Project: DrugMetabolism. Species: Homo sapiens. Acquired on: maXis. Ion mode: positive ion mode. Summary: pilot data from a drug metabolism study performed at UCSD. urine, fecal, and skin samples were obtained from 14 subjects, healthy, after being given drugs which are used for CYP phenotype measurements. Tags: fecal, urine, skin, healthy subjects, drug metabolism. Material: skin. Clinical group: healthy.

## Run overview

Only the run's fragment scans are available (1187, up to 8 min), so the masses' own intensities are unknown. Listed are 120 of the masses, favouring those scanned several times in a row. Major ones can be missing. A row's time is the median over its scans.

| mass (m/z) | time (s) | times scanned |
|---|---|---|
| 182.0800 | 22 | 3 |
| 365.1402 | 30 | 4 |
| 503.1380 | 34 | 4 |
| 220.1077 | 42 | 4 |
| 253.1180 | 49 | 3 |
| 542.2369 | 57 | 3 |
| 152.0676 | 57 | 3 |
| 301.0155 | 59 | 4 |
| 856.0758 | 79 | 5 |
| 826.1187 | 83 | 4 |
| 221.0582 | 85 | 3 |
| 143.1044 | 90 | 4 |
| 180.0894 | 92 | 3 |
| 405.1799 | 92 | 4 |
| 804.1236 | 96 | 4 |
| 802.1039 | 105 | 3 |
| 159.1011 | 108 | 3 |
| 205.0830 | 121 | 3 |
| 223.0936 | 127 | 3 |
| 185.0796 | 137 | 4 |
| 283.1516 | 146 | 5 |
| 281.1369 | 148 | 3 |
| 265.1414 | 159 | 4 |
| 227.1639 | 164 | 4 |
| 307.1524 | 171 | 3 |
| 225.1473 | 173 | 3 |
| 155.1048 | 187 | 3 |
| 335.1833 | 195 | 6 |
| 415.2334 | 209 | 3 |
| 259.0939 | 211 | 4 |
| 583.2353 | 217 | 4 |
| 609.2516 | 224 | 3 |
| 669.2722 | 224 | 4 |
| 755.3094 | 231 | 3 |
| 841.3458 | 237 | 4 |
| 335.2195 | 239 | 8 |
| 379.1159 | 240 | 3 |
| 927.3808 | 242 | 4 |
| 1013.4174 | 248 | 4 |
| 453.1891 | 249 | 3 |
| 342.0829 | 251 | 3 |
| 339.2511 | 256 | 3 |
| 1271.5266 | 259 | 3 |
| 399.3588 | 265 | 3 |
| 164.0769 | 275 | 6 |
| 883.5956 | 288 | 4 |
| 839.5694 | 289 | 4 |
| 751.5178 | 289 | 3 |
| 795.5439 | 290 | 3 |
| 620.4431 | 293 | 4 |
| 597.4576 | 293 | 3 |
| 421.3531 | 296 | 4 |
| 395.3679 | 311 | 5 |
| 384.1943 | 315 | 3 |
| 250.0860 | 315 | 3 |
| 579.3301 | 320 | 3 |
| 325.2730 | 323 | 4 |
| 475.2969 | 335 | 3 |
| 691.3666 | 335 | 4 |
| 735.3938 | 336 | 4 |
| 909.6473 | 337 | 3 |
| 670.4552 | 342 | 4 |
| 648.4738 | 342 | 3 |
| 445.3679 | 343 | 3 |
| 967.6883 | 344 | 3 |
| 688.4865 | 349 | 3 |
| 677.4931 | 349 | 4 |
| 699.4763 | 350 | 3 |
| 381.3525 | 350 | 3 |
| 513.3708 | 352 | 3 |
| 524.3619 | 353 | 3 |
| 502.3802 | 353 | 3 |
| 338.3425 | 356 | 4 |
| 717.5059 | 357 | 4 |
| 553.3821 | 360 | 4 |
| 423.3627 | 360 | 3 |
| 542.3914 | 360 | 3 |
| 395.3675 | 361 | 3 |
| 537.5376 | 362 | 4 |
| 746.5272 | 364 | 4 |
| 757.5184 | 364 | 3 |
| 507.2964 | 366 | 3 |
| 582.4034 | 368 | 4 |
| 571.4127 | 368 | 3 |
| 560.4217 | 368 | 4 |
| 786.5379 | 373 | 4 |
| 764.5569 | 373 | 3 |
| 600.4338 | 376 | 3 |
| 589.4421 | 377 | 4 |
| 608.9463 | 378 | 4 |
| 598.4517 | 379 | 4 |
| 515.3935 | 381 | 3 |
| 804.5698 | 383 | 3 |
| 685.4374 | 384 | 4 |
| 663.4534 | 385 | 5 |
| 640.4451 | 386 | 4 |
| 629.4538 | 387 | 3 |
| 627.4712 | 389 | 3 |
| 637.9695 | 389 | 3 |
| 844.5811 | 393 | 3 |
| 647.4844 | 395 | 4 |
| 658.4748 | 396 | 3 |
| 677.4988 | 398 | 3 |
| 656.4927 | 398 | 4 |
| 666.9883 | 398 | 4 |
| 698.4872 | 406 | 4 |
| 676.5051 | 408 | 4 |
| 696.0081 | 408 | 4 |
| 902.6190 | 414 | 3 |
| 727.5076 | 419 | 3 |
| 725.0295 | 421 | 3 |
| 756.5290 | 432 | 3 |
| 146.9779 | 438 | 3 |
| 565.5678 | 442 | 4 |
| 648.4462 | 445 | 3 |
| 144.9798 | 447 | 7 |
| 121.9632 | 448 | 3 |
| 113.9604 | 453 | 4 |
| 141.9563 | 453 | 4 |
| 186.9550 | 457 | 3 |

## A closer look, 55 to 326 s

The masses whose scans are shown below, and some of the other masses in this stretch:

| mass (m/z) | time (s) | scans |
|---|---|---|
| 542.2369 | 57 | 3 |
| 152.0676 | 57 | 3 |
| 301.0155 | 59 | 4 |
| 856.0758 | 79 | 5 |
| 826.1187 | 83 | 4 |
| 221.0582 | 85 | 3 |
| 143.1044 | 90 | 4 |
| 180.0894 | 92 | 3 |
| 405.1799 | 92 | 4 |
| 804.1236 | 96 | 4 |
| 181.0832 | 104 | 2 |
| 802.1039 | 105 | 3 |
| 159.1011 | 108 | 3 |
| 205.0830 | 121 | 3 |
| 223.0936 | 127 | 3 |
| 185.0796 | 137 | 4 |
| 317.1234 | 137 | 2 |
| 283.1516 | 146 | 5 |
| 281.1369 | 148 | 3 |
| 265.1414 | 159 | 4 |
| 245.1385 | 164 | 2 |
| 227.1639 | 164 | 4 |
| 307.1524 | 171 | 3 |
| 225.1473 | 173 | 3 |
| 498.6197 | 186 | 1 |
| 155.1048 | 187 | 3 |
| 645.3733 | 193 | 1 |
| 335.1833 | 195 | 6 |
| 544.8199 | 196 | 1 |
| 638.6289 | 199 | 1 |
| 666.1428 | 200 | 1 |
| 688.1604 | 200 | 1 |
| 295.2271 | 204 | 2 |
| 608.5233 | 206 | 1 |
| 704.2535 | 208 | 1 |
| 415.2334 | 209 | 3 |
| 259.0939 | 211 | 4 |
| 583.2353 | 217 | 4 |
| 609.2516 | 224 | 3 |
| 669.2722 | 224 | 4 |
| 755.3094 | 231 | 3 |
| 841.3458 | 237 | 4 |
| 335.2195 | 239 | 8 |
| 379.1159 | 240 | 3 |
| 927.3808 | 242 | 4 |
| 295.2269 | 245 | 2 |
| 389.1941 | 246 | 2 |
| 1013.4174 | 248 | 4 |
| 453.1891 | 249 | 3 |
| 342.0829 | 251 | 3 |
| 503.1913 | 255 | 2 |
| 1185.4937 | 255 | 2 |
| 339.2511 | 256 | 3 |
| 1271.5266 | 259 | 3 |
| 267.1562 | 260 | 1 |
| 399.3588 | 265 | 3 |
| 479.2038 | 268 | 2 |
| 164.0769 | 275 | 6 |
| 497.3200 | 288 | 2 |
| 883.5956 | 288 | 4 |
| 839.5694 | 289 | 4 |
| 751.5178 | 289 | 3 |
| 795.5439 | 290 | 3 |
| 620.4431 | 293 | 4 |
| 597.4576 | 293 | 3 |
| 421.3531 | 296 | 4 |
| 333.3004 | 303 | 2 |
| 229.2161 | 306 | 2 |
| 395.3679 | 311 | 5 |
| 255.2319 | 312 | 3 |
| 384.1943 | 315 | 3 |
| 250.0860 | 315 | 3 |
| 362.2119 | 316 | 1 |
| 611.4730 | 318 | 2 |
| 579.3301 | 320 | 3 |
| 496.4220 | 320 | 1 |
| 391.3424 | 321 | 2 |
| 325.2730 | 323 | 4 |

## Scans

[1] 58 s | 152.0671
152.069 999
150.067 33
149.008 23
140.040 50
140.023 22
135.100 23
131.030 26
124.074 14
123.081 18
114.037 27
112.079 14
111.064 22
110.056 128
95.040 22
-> Neutral losses: C2H2O to 110.056. Small ions: 111.064 C4H7N4+.

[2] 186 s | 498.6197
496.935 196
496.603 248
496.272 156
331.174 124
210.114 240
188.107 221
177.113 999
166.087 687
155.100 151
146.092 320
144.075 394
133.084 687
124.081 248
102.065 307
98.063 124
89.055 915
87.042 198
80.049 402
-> Small ions: 144.075 C5H10N3O2+, 87.042 C4H7O2+, 80.049 C5H6N+.

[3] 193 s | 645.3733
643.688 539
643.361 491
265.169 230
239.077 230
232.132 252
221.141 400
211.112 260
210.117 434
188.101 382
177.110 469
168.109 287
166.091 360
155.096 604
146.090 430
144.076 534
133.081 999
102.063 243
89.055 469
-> Small ions: 146.090 C5H12N3O2+.

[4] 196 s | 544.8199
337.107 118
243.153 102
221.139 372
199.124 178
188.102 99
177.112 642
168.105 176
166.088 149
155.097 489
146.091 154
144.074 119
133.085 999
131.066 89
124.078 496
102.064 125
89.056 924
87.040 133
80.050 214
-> Small ions: 102.064 C3H8N3O+, 80.050 C5H6N+.

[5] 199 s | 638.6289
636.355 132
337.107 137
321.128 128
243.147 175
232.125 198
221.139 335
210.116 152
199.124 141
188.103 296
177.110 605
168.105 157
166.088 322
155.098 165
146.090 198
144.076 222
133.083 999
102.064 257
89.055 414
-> Small ions: 146.090 C5H12N3O2+, 102.064 C3H8N3O+.

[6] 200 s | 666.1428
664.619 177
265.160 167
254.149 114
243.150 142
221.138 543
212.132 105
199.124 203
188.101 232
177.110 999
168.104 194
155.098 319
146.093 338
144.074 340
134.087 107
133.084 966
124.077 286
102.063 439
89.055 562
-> Small ions: 144.074 C5H10N3O2+.

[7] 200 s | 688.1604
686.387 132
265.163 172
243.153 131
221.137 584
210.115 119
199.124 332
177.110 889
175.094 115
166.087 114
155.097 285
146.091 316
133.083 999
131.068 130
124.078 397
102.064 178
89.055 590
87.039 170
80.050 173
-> Small ions: 102.064 C3H8N3O+, 80.050 C5H6N+.

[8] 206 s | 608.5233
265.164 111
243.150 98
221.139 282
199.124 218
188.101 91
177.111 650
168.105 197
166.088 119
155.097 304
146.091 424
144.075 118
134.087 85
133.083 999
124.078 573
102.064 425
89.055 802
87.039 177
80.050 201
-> Small ions: 102.064 C3H8N3O+, 80.050 C5H6N+.

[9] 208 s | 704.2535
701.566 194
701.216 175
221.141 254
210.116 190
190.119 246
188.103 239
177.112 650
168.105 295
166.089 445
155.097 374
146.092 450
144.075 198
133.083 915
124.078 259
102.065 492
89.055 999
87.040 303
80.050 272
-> Small ions: 144.075 C5H10N3O2+, 80.050 C5H6N+.

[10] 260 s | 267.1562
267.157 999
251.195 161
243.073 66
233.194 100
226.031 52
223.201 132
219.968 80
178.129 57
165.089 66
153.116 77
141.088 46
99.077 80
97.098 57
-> Composition C13H24NaO4+; not identified further. This ion alone may not settle the call.

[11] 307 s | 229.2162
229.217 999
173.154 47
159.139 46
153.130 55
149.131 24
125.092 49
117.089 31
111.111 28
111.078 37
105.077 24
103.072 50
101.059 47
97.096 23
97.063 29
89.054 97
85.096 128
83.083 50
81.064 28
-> Ion formula probably C14H29O2+.

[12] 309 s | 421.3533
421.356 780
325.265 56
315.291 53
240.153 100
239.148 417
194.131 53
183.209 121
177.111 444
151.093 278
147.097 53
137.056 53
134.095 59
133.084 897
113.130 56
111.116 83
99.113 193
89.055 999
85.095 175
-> Small ions: 113.130 C8H17+, 111.116 C8H15+.

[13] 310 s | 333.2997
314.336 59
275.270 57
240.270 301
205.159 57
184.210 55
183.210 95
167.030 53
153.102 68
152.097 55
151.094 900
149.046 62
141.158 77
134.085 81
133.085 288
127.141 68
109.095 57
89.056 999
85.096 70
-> Likely formula C19H40O4 ([M+H]+, ion C19H41O4+).

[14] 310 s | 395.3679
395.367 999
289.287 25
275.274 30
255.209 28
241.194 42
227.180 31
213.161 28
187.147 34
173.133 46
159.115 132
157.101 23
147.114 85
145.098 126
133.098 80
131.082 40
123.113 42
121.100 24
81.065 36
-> Ion formula probably C29H47+.

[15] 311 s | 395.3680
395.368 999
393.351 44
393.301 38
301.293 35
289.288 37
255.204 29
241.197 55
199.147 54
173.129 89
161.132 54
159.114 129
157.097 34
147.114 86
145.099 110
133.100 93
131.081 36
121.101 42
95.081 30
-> Ion formula probably C29H47+.

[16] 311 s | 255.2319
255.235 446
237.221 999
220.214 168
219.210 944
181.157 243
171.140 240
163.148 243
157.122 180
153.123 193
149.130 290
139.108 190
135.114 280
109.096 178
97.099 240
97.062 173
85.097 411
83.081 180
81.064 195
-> Composition C16H31O2+; not identified further. This scan alone may not settle the call. Much of the strong signal is not assigned to this ion.

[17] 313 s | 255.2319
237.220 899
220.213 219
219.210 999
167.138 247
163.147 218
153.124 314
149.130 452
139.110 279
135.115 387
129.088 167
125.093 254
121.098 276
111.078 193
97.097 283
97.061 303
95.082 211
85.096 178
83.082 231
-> Composition C16H31O2+; not identified further. This scan alone may not settle the call. Much of the strong signal is not assigned to this ion.

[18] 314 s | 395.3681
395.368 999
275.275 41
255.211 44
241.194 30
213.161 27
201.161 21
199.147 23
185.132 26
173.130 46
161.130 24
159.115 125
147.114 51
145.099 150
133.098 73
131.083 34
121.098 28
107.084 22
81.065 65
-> Ion formula probably C29H47+. Likely class: Steroids and steroid derivatives.
Structure candidates, most likely first: 19% Ikshusterol, CCC(CCC(C)C1CCC2C3C(O)C=C4CC(O)CCC4(C)C3CCC12C)C(C)C as [M+H-2H2O]+ | 4% Stigmast-4-ene-3,6-diol, CCC(CCC(C)C1CCC2C3CC(O)C4=CC(O)CCC4(C)C3CCC12C)C(C)C as [M+H-2H2O]+ | 4% CCC(CCC(C)C1CCC2C3C=CC4=CC=CCC4(C)C3CCC12C)C(C)C as [M+H]+ | 73% other
Annotated peaks: m/z 107.084 C8H11+ | m/z 145.099 C11H13+ | m/z 159.115 C12H15+ | m/z 161.130 C12H17+ | m/z 173.130 C13H17+ | m/z 185.132 C14H17+ | m/z 199.147 C15H19+ loss of C14H28 | m/z 201.161 C15H21+ loss of C14H26 | m/z 213.161 C16H21+ loss of C13H26 | m/z 241.194 C18H25+ loss of C11H22 | m/z 255.211 C19H27+ loss of C10H20 | m/z 275.275 C20H35+ loss of C9H12 | m/z 395.368 C29H47+ precursor

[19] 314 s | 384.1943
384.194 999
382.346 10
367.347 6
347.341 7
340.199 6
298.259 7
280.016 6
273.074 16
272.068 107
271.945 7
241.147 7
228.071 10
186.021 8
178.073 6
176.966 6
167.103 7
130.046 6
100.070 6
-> [M+Na]+ of C24H27NO2; best candidate, uncertain: Octocrylene, CCCCC(CC)COC(=O)C(C#N)=C(c1ccccc1)c1ccccc1. This scan alone may not settle the call.
Structure candidates for C24H27NO2 [M+Na]+, most likely first: 68% Octocrylene, CCCCC(CC)COC(=O)C(C#N)=C(c1ccccc1)c1ccccc1 | 4% octan-2-yl 2-cyano-3,3-diphenylprop-2-enoate, CCCCCCC(C)OC(=O)C(C#N)=C(c1ccccc1)c1ccccc1 | 28% other
Annotated peaks: m/z 167.103 C8H16NaO2+ | m/z 272.068 C16H11NNaO2+ loss of C8H16 | m/z 340.199 C23H27NNa+ loss of CO2 | m/z 384.194 C24H27NNaO2+ precursor

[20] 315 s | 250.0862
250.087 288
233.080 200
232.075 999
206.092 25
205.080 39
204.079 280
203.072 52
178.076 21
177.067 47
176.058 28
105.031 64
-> [M+H]+ of C16H11NO2; best candidate, uncertain: 2-Cyano-3,3-diphenylacrylic acid, N#CC(C(=O)O)=C(c1ccccc1)c1ccccc1.
Structure candidates for C16H11NO2 [M+H]+, most likely first: 66% 2-Cyano-3,3-diphenylacrylic acid, N#CC(C(=O)O)=C(c1ccccc1)c1ccccc1 | 34% other
Annotated peaks: m/z 204.079 C15H10N+ loss of CH2O2 | m/z 232.075 C16H10NO+ loss of H2O | m/z 250.087 C16H12NO2+ precursor

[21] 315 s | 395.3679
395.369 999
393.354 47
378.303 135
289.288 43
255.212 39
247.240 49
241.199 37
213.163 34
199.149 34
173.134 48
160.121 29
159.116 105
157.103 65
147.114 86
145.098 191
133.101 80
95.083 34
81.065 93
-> Ion formula probably C29H47+.

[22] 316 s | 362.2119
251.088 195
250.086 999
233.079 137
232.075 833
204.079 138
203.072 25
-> Elutes with scan 19, and the two masses fit one molecule, C24H27NO2, as [M+Na]+ there and [M+H]+ here. Neutral formula C24H27NO2 ([M+H]+); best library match Octocrylene, SMILES CCCCC(CC)COC(=O)C(C#N)=C(c1ccccc1)c1ccccc1.
Annotated peaks: m/z 204.079 C15H10N+ from *C(C#N)=C(c1ccccc1)c1ccccc1 | m/z 232.075 C16H10NO+ from *C(=O)C(C#N)=C(c1ccccc1)c1ccccc1 | m/z 250.086 C16H12NO2+ from *OC(=O)C(C#N)=C(c1ccccc1)c1ccccc1

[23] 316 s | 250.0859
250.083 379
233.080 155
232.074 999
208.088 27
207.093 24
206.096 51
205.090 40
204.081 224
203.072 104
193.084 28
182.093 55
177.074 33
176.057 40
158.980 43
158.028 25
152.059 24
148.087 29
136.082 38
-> [M+H]+ of C16H11NO2; best candidate, uncertain: 2-Cyano-3,3-diphenylacrylic acid, N#CC(C(=O)O)=C(c1ccccc1)c1ccccc1.
Structure candidates for C16H11NO2 [M+H]+, most likely first: 64% 2-Cyano-3,3-diphenylacrylic acid, N#CC(C(=O)O)=C(c1ccccc1)c1ccccc1 | 36% other
Annotated peaks: m/z 204.081 C15H10N+ loss of CH2O2 | m/z 206.096 C15H12N+ loss of CO2 | m/z 232.074 C16H10NO+ loss of H2O | m/z 250.083 C16H12NO2+ precursor

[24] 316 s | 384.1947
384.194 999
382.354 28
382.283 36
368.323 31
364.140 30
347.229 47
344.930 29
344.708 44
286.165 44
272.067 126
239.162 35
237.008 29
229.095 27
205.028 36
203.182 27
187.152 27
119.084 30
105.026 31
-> Appears at about the same time as scan 22, and together they fit one molecule, C24H27NO2, as [M+H]+ there and [M+Na]+ here. That would make the ion C24H27NNaO2+.

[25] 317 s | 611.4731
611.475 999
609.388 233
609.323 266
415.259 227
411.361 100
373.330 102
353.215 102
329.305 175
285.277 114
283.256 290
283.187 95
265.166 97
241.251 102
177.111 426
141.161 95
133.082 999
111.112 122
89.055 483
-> Likely formula C32H66O10 ([M+H]+, ion C32H67O10+). Much of the strong signal is not assigned to this ion.

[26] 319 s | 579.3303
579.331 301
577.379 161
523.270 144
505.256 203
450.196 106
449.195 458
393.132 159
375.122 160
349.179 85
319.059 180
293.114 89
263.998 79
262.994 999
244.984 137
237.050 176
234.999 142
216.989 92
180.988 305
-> Ion formula probably C28H52O10P+.
Annotated peaks: m/z 180.988 C4H6O6P+ | m/z 216.989 C7H6O6P+ | m/z 237.050 C8H14O6P+ | m/z 244.984 C8H6O7P+ | m/z 349.179 C16H30O6P+ | m/z 393.132 C16H26O9P+ loss of C12H26O | m/z 449.195 C20H34O9P+ loss of C8H18O | m/z 505.256 C24H42O9P+ loss of C4H10O | m/z 579.331 C28H52O10P+ precursor

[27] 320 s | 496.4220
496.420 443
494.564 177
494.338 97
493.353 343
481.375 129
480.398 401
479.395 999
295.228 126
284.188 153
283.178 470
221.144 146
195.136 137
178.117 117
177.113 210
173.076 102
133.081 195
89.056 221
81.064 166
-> Ion formula probably C26H58NO7+.

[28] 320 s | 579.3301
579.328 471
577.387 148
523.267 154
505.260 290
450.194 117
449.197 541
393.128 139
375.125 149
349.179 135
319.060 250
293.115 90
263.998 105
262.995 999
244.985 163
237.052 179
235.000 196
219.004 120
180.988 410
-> Ion formula probably C28H52O10P+.

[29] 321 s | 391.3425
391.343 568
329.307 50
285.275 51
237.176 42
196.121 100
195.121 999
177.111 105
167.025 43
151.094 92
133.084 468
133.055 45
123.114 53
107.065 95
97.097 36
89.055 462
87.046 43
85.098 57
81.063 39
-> Likely formula C22H46O5 ([M+H]+, ion C22H47O5+). This scan alone may not settle the call.
Structure candidates for C22H46O5 [M+H]+, most likely first: 31% 2-[2-[2-(2-tetradecoxyethoxy)ethoxy]ethoxy]ethanol, CCCCCCCCCCCCCCOCCOCCOCCOCCO | 7% 2-[2-[2-(2-tetradecan-6-yloxyethoxy)ethoxy]ethoxy]ethanol, CCCCCCCCC(CCCCC)OCCOCCOCCOCCO | 5% 2-[2-[2-(2-tetradecan-7-yloxyethoxy)ethoxy]ethoxy]ethanol, CCCCCCCC(CCCCCC)OCCOCCOCCOCCO | 3% 2-[2-[2-(2-tetradecan-4-yloxyethoxy)ethoxy]ethoxy]ethanol, CCCCCCCCCCC(CCC)OCCOCCOCCOCCO | 54% other
Annotated peaks: m/z 195.121 C8H19O5+ loss of C14H28 | m/z 285.275 C18H37O2+ loss of C4H10O3 | m/z 391.343 C22H47O5+ precursor

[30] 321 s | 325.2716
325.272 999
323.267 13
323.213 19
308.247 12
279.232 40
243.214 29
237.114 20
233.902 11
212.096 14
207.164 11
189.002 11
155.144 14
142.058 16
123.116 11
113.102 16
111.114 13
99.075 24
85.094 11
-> Composition C20H37O3+; not identified further. This scan alone may not settle the call.

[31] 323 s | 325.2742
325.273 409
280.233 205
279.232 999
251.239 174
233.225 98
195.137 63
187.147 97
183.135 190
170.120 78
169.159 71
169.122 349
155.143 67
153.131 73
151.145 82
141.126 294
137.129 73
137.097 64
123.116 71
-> Likely formula C20H36O3 ([M+H]+, ion C20H37O3+).
Annotated peaks: m/z 123.116 C9H15+ | m/z 137.097 C9H13O+ loss of C11H24O2 | m/z 141.126 C9H17O+ loss of C11H20O2 | m/z 155.143 C10H19O+ loss of C10H18O2 | m/z 169.122 C10H17O2+ loss of C10H20O | m/z 169.159 C11H21O+ loss of C9H16O2 | m/z 195.137 C12H19O2+ loss of C8H18O | m/z 233.225 C17H29+ loss of C3H8O3 | m/z 279.232 C18H31O2+ loss of C2H6O | m/z 325.273 C20H37O3+ precursor

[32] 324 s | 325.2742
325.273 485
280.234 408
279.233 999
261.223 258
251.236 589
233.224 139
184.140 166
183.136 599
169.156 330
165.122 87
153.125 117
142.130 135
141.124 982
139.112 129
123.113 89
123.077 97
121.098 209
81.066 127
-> A weak lead: FA 18:2;O ethyl ester, C20H36O3, [M+H]+.

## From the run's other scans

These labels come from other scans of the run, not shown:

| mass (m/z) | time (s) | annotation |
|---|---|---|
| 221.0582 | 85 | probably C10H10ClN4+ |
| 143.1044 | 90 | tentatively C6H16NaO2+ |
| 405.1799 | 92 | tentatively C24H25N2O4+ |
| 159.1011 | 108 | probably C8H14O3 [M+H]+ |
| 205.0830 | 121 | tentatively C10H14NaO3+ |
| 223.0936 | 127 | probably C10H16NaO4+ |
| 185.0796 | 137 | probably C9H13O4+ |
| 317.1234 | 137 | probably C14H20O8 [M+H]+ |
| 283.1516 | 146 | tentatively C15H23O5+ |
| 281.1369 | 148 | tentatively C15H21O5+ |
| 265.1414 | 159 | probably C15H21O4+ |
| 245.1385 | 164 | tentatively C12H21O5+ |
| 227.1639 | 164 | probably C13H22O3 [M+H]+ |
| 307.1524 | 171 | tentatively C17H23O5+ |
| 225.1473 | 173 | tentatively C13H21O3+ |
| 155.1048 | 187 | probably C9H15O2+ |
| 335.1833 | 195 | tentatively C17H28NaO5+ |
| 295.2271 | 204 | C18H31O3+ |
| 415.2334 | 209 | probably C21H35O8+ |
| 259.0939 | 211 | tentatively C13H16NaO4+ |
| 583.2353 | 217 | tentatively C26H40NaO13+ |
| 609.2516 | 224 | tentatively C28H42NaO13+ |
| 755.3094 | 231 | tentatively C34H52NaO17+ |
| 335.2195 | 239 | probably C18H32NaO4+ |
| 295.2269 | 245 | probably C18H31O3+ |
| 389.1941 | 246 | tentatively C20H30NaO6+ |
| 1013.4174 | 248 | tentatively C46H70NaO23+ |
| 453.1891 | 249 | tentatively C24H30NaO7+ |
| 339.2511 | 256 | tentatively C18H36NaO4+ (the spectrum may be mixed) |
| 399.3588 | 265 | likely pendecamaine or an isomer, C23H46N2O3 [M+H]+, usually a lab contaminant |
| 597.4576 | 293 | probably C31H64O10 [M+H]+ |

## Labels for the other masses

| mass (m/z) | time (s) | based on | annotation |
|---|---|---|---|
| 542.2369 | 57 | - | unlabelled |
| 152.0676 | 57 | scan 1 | unlabelled |
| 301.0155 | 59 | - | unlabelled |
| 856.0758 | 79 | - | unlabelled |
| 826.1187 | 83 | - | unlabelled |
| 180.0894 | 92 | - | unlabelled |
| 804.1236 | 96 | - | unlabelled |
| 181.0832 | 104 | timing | probably [M+Na]+ of the molecule that gives 159.1011 (C8H14O3) |
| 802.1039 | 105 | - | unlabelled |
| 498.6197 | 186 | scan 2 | unlabelled |
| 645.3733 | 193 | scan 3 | unlabelled |
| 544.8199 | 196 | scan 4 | unlabelled |
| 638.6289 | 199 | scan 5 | unlabelled |
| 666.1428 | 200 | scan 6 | unlabelled |
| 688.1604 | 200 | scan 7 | unlabelled |
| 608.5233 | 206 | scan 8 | unlabelled |
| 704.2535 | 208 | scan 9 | unlabelled |
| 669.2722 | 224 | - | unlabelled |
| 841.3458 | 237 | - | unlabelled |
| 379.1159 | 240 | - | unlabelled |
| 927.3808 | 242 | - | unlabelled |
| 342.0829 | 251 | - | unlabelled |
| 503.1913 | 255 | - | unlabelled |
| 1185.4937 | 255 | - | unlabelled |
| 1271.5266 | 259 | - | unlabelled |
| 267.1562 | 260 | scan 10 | probably C13H24NaO4+ |
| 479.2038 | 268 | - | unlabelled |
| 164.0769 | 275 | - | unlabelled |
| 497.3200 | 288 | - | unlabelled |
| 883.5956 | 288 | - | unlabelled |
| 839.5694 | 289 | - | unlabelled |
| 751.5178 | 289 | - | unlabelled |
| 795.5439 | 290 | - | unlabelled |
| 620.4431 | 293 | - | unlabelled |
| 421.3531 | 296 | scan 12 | unlabelled |
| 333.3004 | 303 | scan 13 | probably C19H40O4 [M+H]+ |
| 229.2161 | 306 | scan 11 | tentatively C14H29O2+ |
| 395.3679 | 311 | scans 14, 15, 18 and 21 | tentatively C29H47+ |
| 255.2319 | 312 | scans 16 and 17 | probably C16H31O2+ (the spectrum may be mixed) |
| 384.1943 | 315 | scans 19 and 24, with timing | probably [M+Na]+ of the molecule that gives 362.2119 (putatively Octocrylene), usually a lab contaminant |
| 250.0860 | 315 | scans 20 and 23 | tentatively 2-Cyano-3,3-diphenylacrylic acid, C16H11NO2 [M+H]+ |
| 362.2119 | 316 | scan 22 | putatively Octocrylene, C24H27NO2 [M+H]+, usually a lab contaminant |
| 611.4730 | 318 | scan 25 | probably C32H66O10 [M+H]+ (the spectrum may be mixed), in a PEG-type series, so probably a contaminant |
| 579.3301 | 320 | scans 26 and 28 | tentatively C28H52O10P+ |
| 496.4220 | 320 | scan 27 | tentatively C26H58NO7+ |
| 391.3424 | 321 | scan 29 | probably C22H46O5 [M+H]+, in a PEG-type series, so probably a contaminant |
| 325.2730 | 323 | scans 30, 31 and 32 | tentatively FA 18:2;O ethyl ester, C20H36O3 [M+H]+ |

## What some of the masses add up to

- At 108 s, 2 masses probably come from one molecule, C8H14O3: 159.1011 [M+H]+ and 181.0832 [M+Na]+.
- At 316 s, 2 masses probably come from one molecule, putatively Octocrylene (C24H27NO2), usually a lab contaminant: 362.2119 [M+H]+ and 384.1943 [M+Na]+.